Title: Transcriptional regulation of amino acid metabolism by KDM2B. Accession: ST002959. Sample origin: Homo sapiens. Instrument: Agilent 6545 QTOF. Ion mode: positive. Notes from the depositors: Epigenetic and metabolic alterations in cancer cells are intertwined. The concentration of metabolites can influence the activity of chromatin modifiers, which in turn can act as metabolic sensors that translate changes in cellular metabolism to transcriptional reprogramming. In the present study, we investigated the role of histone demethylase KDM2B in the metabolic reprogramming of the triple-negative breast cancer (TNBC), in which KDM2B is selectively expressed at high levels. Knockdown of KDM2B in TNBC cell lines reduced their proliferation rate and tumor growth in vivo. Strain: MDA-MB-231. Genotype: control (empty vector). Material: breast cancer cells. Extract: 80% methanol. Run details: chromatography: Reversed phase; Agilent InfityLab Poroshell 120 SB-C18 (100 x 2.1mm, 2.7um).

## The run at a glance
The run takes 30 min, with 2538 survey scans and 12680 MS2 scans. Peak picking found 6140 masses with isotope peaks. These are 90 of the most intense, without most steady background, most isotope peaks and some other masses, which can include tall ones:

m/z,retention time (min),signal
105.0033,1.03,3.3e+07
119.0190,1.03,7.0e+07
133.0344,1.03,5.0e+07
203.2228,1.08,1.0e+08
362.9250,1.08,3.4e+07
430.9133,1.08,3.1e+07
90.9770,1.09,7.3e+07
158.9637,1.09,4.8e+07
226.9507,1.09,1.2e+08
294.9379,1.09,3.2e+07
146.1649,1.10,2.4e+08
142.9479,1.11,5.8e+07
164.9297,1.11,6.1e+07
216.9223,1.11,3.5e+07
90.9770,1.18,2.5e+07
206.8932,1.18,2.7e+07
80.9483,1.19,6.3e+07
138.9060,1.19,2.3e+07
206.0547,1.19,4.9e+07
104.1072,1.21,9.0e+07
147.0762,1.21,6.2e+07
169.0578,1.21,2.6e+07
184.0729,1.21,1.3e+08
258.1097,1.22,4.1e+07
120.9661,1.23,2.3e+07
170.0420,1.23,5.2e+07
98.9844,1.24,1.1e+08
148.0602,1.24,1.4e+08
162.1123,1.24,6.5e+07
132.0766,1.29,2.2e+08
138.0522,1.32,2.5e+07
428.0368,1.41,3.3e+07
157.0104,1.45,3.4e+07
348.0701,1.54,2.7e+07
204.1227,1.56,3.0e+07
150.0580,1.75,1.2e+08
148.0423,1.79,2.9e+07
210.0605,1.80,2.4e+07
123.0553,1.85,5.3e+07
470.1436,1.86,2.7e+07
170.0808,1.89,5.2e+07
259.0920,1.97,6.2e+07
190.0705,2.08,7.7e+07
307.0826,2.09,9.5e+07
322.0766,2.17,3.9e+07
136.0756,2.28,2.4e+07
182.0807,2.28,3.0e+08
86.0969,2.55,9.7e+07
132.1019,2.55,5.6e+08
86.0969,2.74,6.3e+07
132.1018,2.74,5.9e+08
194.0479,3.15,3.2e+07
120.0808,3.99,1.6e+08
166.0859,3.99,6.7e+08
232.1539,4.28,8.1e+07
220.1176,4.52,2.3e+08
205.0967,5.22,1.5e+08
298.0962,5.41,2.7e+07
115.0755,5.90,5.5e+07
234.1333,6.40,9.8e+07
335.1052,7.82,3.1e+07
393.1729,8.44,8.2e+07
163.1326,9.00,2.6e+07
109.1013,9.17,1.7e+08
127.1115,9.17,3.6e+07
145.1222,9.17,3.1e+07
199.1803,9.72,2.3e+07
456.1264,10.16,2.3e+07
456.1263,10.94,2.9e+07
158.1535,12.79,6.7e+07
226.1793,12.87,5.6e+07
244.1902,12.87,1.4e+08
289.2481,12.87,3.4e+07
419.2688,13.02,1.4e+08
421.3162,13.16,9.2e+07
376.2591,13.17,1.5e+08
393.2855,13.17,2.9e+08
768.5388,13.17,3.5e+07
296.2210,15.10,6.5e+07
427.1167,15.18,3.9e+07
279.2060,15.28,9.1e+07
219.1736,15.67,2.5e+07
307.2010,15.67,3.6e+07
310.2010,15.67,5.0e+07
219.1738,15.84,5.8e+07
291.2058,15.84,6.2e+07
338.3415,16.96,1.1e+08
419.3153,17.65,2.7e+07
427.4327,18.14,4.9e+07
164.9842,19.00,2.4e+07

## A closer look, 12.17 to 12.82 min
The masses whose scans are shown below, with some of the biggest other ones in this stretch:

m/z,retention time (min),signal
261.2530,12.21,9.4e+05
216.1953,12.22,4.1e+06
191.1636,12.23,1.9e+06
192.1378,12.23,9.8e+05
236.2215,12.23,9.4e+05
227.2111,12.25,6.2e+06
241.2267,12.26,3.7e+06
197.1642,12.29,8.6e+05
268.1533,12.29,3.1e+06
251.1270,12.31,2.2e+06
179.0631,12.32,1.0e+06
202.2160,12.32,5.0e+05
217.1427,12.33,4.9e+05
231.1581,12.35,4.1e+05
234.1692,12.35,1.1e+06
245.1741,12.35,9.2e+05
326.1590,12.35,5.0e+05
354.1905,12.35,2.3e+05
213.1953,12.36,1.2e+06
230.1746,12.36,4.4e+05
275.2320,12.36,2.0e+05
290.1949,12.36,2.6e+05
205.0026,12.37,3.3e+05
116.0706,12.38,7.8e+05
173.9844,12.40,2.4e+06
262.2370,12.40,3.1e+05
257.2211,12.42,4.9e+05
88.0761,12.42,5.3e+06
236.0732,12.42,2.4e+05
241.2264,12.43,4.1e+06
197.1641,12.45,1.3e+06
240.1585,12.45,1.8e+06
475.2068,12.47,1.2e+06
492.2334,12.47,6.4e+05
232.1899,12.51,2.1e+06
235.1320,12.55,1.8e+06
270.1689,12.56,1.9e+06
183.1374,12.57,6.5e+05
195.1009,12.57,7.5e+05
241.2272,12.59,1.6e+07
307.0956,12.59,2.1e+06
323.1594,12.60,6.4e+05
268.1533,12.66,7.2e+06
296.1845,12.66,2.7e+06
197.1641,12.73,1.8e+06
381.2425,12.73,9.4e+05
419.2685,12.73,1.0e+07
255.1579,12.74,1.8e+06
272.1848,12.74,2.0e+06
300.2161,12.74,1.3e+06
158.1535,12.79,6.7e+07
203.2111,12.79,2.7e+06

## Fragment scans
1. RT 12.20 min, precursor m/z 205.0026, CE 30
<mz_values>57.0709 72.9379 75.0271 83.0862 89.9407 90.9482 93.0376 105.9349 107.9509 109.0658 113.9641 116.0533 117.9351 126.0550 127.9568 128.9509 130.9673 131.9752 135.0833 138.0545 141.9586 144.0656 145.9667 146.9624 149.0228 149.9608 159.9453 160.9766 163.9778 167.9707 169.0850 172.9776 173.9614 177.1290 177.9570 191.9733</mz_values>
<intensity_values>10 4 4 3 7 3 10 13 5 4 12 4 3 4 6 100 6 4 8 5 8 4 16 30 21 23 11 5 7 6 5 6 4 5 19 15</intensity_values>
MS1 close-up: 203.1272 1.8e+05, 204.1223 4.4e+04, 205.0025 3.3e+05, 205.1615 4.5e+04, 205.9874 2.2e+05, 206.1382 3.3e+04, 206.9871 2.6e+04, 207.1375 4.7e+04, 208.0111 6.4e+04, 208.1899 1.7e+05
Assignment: Likely inorganic or metal-containing ion.

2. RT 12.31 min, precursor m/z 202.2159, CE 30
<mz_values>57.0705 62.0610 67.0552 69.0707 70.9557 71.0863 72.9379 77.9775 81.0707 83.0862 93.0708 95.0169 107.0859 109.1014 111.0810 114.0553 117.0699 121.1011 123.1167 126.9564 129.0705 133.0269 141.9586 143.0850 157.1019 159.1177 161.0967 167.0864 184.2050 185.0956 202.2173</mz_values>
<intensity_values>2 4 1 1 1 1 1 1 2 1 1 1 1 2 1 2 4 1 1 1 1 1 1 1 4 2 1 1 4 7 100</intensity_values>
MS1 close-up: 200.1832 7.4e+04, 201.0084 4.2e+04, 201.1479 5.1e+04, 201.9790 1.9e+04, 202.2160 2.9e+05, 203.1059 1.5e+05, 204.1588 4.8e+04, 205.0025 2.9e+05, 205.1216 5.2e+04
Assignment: Ion formula C12H28NO+; adduct and structure open.

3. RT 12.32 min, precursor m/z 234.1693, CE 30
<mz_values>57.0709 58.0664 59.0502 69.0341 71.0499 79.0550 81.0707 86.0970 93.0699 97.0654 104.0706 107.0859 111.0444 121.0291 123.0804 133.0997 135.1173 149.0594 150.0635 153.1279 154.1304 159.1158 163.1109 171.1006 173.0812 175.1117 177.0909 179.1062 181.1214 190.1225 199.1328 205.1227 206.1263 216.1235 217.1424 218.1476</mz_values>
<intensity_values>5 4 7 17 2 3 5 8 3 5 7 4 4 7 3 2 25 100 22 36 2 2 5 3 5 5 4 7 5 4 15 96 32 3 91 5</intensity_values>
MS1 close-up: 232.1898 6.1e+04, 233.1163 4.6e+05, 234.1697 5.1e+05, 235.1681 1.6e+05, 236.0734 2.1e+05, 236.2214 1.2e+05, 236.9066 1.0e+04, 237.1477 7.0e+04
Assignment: Ion formula C11H24NO4+; adduct and structure open. Some main peaks are unassigned, so the spectrum may be mixed.

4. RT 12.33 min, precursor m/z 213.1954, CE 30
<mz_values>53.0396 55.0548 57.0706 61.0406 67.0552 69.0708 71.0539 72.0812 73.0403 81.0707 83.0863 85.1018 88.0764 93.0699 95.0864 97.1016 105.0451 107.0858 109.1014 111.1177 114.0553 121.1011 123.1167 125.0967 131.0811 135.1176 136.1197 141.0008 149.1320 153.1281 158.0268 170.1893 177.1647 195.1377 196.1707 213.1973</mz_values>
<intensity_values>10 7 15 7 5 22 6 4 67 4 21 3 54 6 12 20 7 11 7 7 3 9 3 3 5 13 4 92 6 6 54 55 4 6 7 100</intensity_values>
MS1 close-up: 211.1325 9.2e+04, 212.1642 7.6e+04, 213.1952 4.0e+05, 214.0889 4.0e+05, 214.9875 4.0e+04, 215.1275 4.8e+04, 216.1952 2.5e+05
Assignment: Likely formula C12H24N2O ([M+H]+, ion C12H25N2O+).
Peaks: m/z 213.1973 precursor; m/z 196.1707 C12H22NO+; m/z 153.1281 C10H17O+; m/z 149.1320 C11H17+; m/z 135.1176 C10H15+; m/z 121.1011 C9H13+; m/z 111.1177 C8H15+; m/z 109.1014 C8H13+; m/z 107.0858 C8H11+; m/z 97.1016 C7H13+; m/z 95.0864 C7H11+; m/z 93.0699 C7H9+; m/z 88.0764 C4H10NO+; m/z 83.0863 C6H11+; m/z 73.0403 C2H5N2O+; m/z 69.0708 C5H9+; m/z 67.0552 C5H7+; m/z 57.0706 C4H9+; m/z 55.0548 C4H7+; m/z 53.0396 C4H5+
Candidates for C12H24N2O [M+H]+, with the chance of each: CCCCCCCCC=CCNC(N)=O (in silico) 11%; 5-nonyl-4,5-dihydro-1,3-oxazol-2-amine, CCCCCCCCCC1CN=C(N)O1 3%; other 86%

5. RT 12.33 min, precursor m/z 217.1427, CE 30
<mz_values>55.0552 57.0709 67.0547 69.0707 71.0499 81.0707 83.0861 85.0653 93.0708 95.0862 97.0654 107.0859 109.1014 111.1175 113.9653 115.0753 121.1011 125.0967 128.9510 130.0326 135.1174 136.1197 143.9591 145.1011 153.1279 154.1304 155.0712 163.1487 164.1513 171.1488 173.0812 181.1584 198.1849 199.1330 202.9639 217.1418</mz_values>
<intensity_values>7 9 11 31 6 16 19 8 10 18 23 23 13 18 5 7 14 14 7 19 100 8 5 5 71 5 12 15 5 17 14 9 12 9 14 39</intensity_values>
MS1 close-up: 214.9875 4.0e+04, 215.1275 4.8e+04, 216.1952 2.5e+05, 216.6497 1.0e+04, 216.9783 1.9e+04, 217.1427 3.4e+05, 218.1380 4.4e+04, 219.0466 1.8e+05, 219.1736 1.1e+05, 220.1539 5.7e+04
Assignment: Ion formula C11H21O4+; adduct and structure open.
Peaks: m/z 217.1418 precursor; m/z 199.1330 C11H19O3+; m/z 173.0812 C8H13O4+; m/z 155.0712 C8H11O3+; m/z 153.1279 C10H17O+; m/z 145.1011 C11H13+; m/z 135.1174 C10H15+; m/z 125.0967 C8H13O+; m/z 121.1011 C9H13+; m/z 115.0753 C6H11O2+; m/z 111.1175 C8H15+; m/z 109.1014 C8H13+; m/z 107.0859 C8H11+; m/z 97.0654 C6H9O+; m/z 95.0862 C7H11+; m/z 93.0708 C7H9+; m/z 85.0653 C5H9O+; m/z 83.0861 C6H11+; m/z 81.0707 C6H9+; m/z 71.0499 C4H7O+; m/z 69.0707 C5H9+; m/z 67.0547 C5H7+; m/z 57.0709 C4H9+; m/z 55.0552 C4H7+

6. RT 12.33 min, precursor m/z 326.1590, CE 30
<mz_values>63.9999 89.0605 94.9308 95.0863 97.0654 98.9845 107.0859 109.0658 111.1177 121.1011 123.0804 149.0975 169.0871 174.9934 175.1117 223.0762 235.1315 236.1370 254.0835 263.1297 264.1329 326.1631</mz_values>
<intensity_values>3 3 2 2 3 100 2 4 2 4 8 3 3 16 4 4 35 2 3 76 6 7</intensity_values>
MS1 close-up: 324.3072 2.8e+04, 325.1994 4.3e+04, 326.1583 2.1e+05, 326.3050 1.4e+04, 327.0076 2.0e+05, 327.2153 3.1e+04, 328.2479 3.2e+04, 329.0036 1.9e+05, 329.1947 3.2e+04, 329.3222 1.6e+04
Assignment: Tentative composition C16H24NO6+. This spectrum alone may not be enough to confirm it. Some main peaks are unassigned, so the spectrum may be mixed.

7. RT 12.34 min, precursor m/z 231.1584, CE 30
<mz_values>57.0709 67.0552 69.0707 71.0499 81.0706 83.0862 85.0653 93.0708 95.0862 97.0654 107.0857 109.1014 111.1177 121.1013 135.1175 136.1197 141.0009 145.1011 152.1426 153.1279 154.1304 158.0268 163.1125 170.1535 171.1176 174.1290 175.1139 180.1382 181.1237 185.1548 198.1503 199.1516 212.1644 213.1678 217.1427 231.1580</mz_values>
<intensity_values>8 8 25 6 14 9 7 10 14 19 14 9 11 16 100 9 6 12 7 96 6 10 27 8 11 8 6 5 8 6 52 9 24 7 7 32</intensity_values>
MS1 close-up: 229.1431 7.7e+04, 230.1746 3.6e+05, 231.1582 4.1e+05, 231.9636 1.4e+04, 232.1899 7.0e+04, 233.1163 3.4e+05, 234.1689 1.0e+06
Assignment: [M+H]+ of C12H22O4; probably Dodecanedioic acid, O=C(O)CCCCCCCCCCC(=O)O or a near isomer.
Peaks: m/z 231.1580 precursor; m/z 185.1548 C11H21O2+; m/z 181.1237 C11H17O2+; m/z 163.1125 C11H15O+; m/z 153.1279 C10H17O+; m/z 145.1011 C11H13+; m/z 135.1175 C10H15+; m/z 121.1013 C9H13+; m/z 111.1177 C8H15+; m/z 109.1014 C8H13+; m/z 107.0857 C8H11+; m/z 97.0654 C6H9O+; m/z 95.0862 C7H11+; m/z 93.0708 C7H9+; m/z 85.0653 C5H9O+; m/z 83.0862 C6H11+; m/z 81.0706 C6H9+; m/z 71.0499 C4H7O+; m/z 69.0707 C5H9+; m/z 67.0552 C5H7+; m/z 57.0709 C4H9+
Candidates for C12H22O4 [M+H]+, with the chance of each: Dodecanedioic acid, O=C(O)CCCCCCCCCCC(=O)O 36%; 11-methoxy-11-oxoundecanoic acid, COC(=O)CCCCCCCCCC(=O)O 21%; other 43%

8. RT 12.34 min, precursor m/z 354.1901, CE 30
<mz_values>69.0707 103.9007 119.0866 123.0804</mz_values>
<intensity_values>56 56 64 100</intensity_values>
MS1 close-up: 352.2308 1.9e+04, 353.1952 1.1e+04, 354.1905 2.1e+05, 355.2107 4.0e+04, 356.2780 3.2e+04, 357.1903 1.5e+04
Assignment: Ion formula C18H28NO6+; adduct and structure open.
Peaks: m/z 123.0804 C8H11O+; m/z 119.0866 C9H11+; m/z 69.0707 C5H9+

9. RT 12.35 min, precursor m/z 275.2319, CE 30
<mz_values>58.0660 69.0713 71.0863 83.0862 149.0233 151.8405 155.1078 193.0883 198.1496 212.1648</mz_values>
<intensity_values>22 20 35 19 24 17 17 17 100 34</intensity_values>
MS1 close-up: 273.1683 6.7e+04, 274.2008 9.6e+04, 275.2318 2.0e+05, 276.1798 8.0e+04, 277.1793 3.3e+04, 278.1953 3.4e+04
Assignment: Tentative composition C14H31N2O3+. This scan alone may not settle the call.
Peaks: m/z 212.1648 C12H22NO2+; m/z 198.1496 C11H20NO2+; m/z 83.0862 C6H11+; m/z 71.0863 C5H11+; m/z 58.0660 C3H8N+

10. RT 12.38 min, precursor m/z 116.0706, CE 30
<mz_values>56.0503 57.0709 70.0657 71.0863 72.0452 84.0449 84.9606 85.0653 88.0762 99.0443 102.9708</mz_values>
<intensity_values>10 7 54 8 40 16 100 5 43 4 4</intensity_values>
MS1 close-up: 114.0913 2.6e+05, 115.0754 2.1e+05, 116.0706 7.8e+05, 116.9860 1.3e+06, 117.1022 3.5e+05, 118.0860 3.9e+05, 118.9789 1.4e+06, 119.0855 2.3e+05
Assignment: Likely formula C5H9NO2 ([M+H]+, ion C5H10NO2+).
Peaks: m/z 88.0762 C4H10NO+; m/z 84.0449 C4H6NO+; m/z 72.0452 C3H6NO+; m/z 70.0657 C4H8N+; m/z 57.0709 C4H9+; m/z 56.0503 C3H6N+

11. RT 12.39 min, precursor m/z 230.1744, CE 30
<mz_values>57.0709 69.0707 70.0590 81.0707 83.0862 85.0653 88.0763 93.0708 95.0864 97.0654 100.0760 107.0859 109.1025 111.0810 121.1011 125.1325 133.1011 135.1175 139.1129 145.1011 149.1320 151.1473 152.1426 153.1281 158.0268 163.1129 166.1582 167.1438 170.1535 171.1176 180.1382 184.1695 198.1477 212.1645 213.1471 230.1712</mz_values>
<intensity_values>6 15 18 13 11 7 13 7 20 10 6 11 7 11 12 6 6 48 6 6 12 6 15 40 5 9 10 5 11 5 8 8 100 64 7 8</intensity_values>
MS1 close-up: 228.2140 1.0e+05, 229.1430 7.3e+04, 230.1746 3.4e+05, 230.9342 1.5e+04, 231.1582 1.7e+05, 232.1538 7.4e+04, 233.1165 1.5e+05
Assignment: Ion formula C12H24NO3+; adduct and structure open.
Peaks: m/z 212.1645 C12H22NO2+; m/z 184.1695 C11H22NO+; m/z 180.1382 C11H18NO+; m/z 170.1535 C10H20NO+; m/z 167.1438 C11H19O+; m/z 163.1129 C11H15O+; m/z 153.1281 C10H17O+; m/z 149.1320 C11H17+; m/z 145.1011 C11H13+; m/z 139.1129 C9H15O+; m/z 135.1175 C10H15+; m/z 133.1011 C10H13+; m/z 125.1325 C9H17+; m/z 121.1011 C9H13+; m/z 111.0810 C7H11O+; m/z 109.1025 C8H13+; m/z 107.0859 C8H11+; m/z 97.0654 C6H9O+; m/z 95.0864 C7H11+; m/z 93.0708 C7H9+; m/z 85.0653 C5H9O+; m/z 83.0862 C6H11+; m/z 81.0707 C6H9+; m/z 69.0707 C5H9+; m/z 57.0709 C4H9+

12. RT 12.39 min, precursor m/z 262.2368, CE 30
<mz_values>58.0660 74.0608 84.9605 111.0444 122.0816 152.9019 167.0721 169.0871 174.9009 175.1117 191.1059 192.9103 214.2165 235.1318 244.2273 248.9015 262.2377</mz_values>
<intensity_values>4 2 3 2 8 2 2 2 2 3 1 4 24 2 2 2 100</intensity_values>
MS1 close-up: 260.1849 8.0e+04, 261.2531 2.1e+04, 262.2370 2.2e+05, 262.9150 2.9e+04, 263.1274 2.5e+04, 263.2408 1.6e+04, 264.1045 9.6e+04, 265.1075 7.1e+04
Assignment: Ion formula C14H32NO3+; adduct and structure open.
Peaks: m/z 262.2377 precursor; m/z 244.2273 C14H30NO2+; m/z 214.2165 C13H28NO+; m/z 122.0816 C4H12NO3+; m/z 74.0608 C3H8NO+; m/z 58.0660 C3H8N+
Candidates for C14H32NO3 [M]+, with the chance of each: CCCCCCCCCC[N+](O)(CCO)CCO (in silico) 10%; CCCCCCCCCC[N+](CO)(CO)CCO (in silico) 4%; other 86%

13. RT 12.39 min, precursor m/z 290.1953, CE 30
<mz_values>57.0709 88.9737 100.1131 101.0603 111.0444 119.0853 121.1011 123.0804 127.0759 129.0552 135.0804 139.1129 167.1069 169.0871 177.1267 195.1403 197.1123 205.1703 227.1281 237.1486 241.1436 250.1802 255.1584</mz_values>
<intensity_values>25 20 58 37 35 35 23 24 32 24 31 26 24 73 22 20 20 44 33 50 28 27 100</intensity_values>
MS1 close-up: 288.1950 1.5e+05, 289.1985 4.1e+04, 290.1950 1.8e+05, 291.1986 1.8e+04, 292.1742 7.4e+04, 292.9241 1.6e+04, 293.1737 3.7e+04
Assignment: Tentative composition C14H28NO5+. This scan alone may not settle the call.
Peaks: m/z 241.1436 C13H21O4+; m/z 237.1486 C14H21O3+; m/z 227.1281 C12H19O4+; m/z 139.1129 C9H15O+; m/z 135.0804 C9H11O+; m/z 129.0552 C6H9O3+; m/z 127.0759 C7H11O2+; m/z 123.0804 C8H11O+; m/z 121.1011 C9H13+; m/z 119.0853 C9H11+; m/z 111.0444 C6H7O2+; m/z 101.0603 C5H9O2+; m/z 100.1131 C6H14N+; m/z 57.0709 C4H9+

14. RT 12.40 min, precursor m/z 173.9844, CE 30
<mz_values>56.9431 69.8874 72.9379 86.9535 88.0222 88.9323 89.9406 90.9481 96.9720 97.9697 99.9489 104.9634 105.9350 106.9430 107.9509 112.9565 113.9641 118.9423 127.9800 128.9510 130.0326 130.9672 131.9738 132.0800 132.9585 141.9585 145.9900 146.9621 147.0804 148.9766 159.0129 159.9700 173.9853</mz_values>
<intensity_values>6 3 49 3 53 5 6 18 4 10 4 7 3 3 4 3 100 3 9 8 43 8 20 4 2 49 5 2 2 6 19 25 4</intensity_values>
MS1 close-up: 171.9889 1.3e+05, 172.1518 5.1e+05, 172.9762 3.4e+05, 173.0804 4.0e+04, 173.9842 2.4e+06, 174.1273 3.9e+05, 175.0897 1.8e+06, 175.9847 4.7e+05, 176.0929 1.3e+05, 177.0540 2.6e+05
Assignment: Likely inorganic or metal-containing ion.

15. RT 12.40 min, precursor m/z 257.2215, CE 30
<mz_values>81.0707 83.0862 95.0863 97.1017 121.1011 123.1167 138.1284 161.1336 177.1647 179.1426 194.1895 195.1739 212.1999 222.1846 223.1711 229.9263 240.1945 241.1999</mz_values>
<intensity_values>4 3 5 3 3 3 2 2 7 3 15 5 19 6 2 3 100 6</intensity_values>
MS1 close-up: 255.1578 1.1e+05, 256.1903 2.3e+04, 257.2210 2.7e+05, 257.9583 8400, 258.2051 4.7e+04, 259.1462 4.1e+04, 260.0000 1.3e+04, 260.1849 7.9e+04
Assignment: Ion formula C14H29N2O2+; adduct and structure open. This scan alone may not settle the call.

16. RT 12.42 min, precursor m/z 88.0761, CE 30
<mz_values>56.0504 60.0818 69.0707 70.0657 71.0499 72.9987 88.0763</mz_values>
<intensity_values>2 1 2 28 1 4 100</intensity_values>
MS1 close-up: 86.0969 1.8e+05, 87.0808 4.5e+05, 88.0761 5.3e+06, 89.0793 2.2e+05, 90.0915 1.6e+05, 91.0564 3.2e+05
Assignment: Ion formula C4H10NO+; adduct and structure open.
Peaks: m/z 88.0763 precursor; m/z 70.0657 C4H8N+; m/z 56.0504 C3H6N+
Candidates, with the chance of each: Diethanolamine, OCCNCCO as [M+H-H2O]+ 28%; 1,2-dimethylaziridin-2-ol, CN1CC1(C)O as [M+H]+ 5%; 2-(1-Aziridinyl)ethanol, OCCN1CC1 as [M+H]+ 4%; other 63%

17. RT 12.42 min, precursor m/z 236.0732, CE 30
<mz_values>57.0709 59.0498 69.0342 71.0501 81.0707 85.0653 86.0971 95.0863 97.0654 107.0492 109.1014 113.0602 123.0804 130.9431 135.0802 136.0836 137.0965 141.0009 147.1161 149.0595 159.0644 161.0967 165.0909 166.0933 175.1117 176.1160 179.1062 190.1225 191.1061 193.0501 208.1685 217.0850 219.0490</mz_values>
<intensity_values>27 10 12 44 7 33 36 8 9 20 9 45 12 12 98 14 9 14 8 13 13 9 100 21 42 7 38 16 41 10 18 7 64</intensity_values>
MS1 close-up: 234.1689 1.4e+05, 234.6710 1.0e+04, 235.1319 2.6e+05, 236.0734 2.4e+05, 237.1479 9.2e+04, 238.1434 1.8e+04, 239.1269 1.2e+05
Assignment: Tentative composition C12H14NO2S+.
Peaks: m/z 219.0490 C12H11O2S+; m/z 165.0909 C10H13O2+; m/z 161.0967 C11H13O+; m/z 149.0595 C9H9O2+; m/z 141.0009 C6H5O2S+; m/z 137.0965 C9H13O+; m/z 135.0802 C9H11O+; m/z 123.0804 C8H11O+; m/z 113.0602 C6H9O2+; m/z 107.0492 C7H7O+; m/z 97.0654 C6H9O+; m/z 95.0863 C7H11+; m/z 85.0653 C5H9O+; m/z 81.0707 C6H9+; m/z 71.0501 C4H7O+; m/z 69.0342 C4H5O+; m/z 59.0498 C3H7O+; m/z 57.0709 C4H9+
Candidates for C12H10O2S [M+NH4]+, with the chance of each: Diphenylsulfone, O=S(=O)(c1ccccc1)c1ccccc1 28%; other 72%

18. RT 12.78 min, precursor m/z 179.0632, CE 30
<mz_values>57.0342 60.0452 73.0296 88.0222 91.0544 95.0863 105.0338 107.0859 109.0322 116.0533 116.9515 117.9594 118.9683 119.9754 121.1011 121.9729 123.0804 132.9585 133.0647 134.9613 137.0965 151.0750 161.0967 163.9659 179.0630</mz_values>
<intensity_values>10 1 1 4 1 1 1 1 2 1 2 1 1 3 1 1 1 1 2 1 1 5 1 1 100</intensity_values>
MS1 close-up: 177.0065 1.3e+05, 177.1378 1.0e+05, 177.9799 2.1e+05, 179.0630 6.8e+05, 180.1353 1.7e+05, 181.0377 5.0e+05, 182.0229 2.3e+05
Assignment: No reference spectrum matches. Formula: undetermined. Low-mass fragments fit 91.0544 C7H7+.

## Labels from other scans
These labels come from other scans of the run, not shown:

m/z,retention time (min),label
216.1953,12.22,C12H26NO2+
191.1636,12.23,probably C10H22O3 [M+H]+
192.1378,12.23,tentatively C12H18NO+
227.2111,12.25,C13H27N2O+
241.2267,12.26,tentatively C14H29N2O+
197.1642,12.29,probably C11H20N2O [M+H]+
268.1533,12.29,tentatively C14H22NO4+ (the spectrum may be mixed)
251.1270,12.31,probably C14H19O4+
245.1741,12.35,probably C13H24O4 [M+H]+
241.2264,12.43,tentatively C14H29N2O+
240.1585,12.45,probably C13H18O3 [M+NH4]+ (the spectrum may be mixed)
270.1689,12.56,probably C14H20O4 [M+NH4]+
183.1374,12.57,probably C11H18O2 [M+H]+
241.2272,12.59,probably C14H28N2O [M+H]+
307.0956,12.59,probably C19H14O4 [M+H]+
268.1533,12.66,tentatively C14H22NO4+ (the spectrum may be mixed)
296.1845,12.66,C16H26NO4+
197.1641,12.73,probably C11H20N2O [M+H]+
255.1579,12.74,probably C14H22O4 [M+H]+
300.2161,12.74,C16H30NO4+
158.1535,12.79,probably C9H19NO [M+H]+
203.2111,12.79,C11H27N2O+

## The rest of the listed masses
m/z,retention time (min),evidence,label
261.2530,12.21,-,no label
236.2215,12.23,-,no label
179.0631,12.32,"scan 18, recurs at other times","no label (perhaps background, or a peak's tail)"
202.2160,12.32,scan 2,probably C12H28NO+
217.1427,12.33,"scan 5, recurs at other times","C11H21O4+ (perhaps background, or a peak's tail)"
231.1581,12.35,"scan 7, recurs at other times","likely Dodecanedioic acid or an isomer, C12H22O4 [M+H]+ (perhaps background, or a peak's tail)"
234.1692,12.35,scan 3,probably C11H24NO4+ (the spectrum may be mixed)
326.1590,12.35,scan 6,tentatively C16H24NO6+ (the spectrum may be mixed)
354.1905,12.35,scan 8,C18H28NO6+
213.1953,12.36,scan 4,probably C12H24N2O [M+H]+
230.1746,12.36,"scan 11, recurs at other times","C12H24NO3+ (perhaps background, or a peak's tail)"
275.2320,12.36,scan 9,tentatively C14H31N2O3+
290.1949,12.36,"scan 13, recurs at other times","tentatively C14H28NO5+ (perhaps background, or a peak's tail)"
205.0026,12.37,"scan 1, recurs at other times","probably an inorganic or metal-containing ion (perhaps background, or a peak's tail)"
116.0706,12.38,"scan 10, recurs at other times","probably C5H9NO2 [M+H]+ (perhaps background, or a peak's tail)"
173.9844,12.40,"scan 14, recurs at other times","probably an inorganic or metal-containing ion (perhaps background, or a peak's tail)"
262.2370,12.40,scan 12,C14H32NO3+
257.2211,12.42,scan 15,probably C14H29N2O2+
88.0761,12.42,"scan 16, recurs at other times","C4H10NO+ (perhaps background, or a peak's tail)"
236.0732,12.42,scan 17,tentatively C12H14NO2S+
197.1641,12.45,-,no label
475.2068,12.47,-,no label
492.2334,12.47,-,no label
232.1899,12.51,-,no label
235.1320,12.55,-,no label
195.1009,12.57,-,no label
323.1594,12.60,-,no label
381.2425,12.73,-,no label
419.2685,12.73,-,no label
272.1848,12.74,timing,probably [M+NH4]+ of the molecule that gives 255.1579 (C14H22O4)

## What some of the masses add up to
- At 12.74 min, 2 masses probably come from one molecule, C14H22O4: 255.1579 [M+H]+ and 272.1848 [M+NH4]+.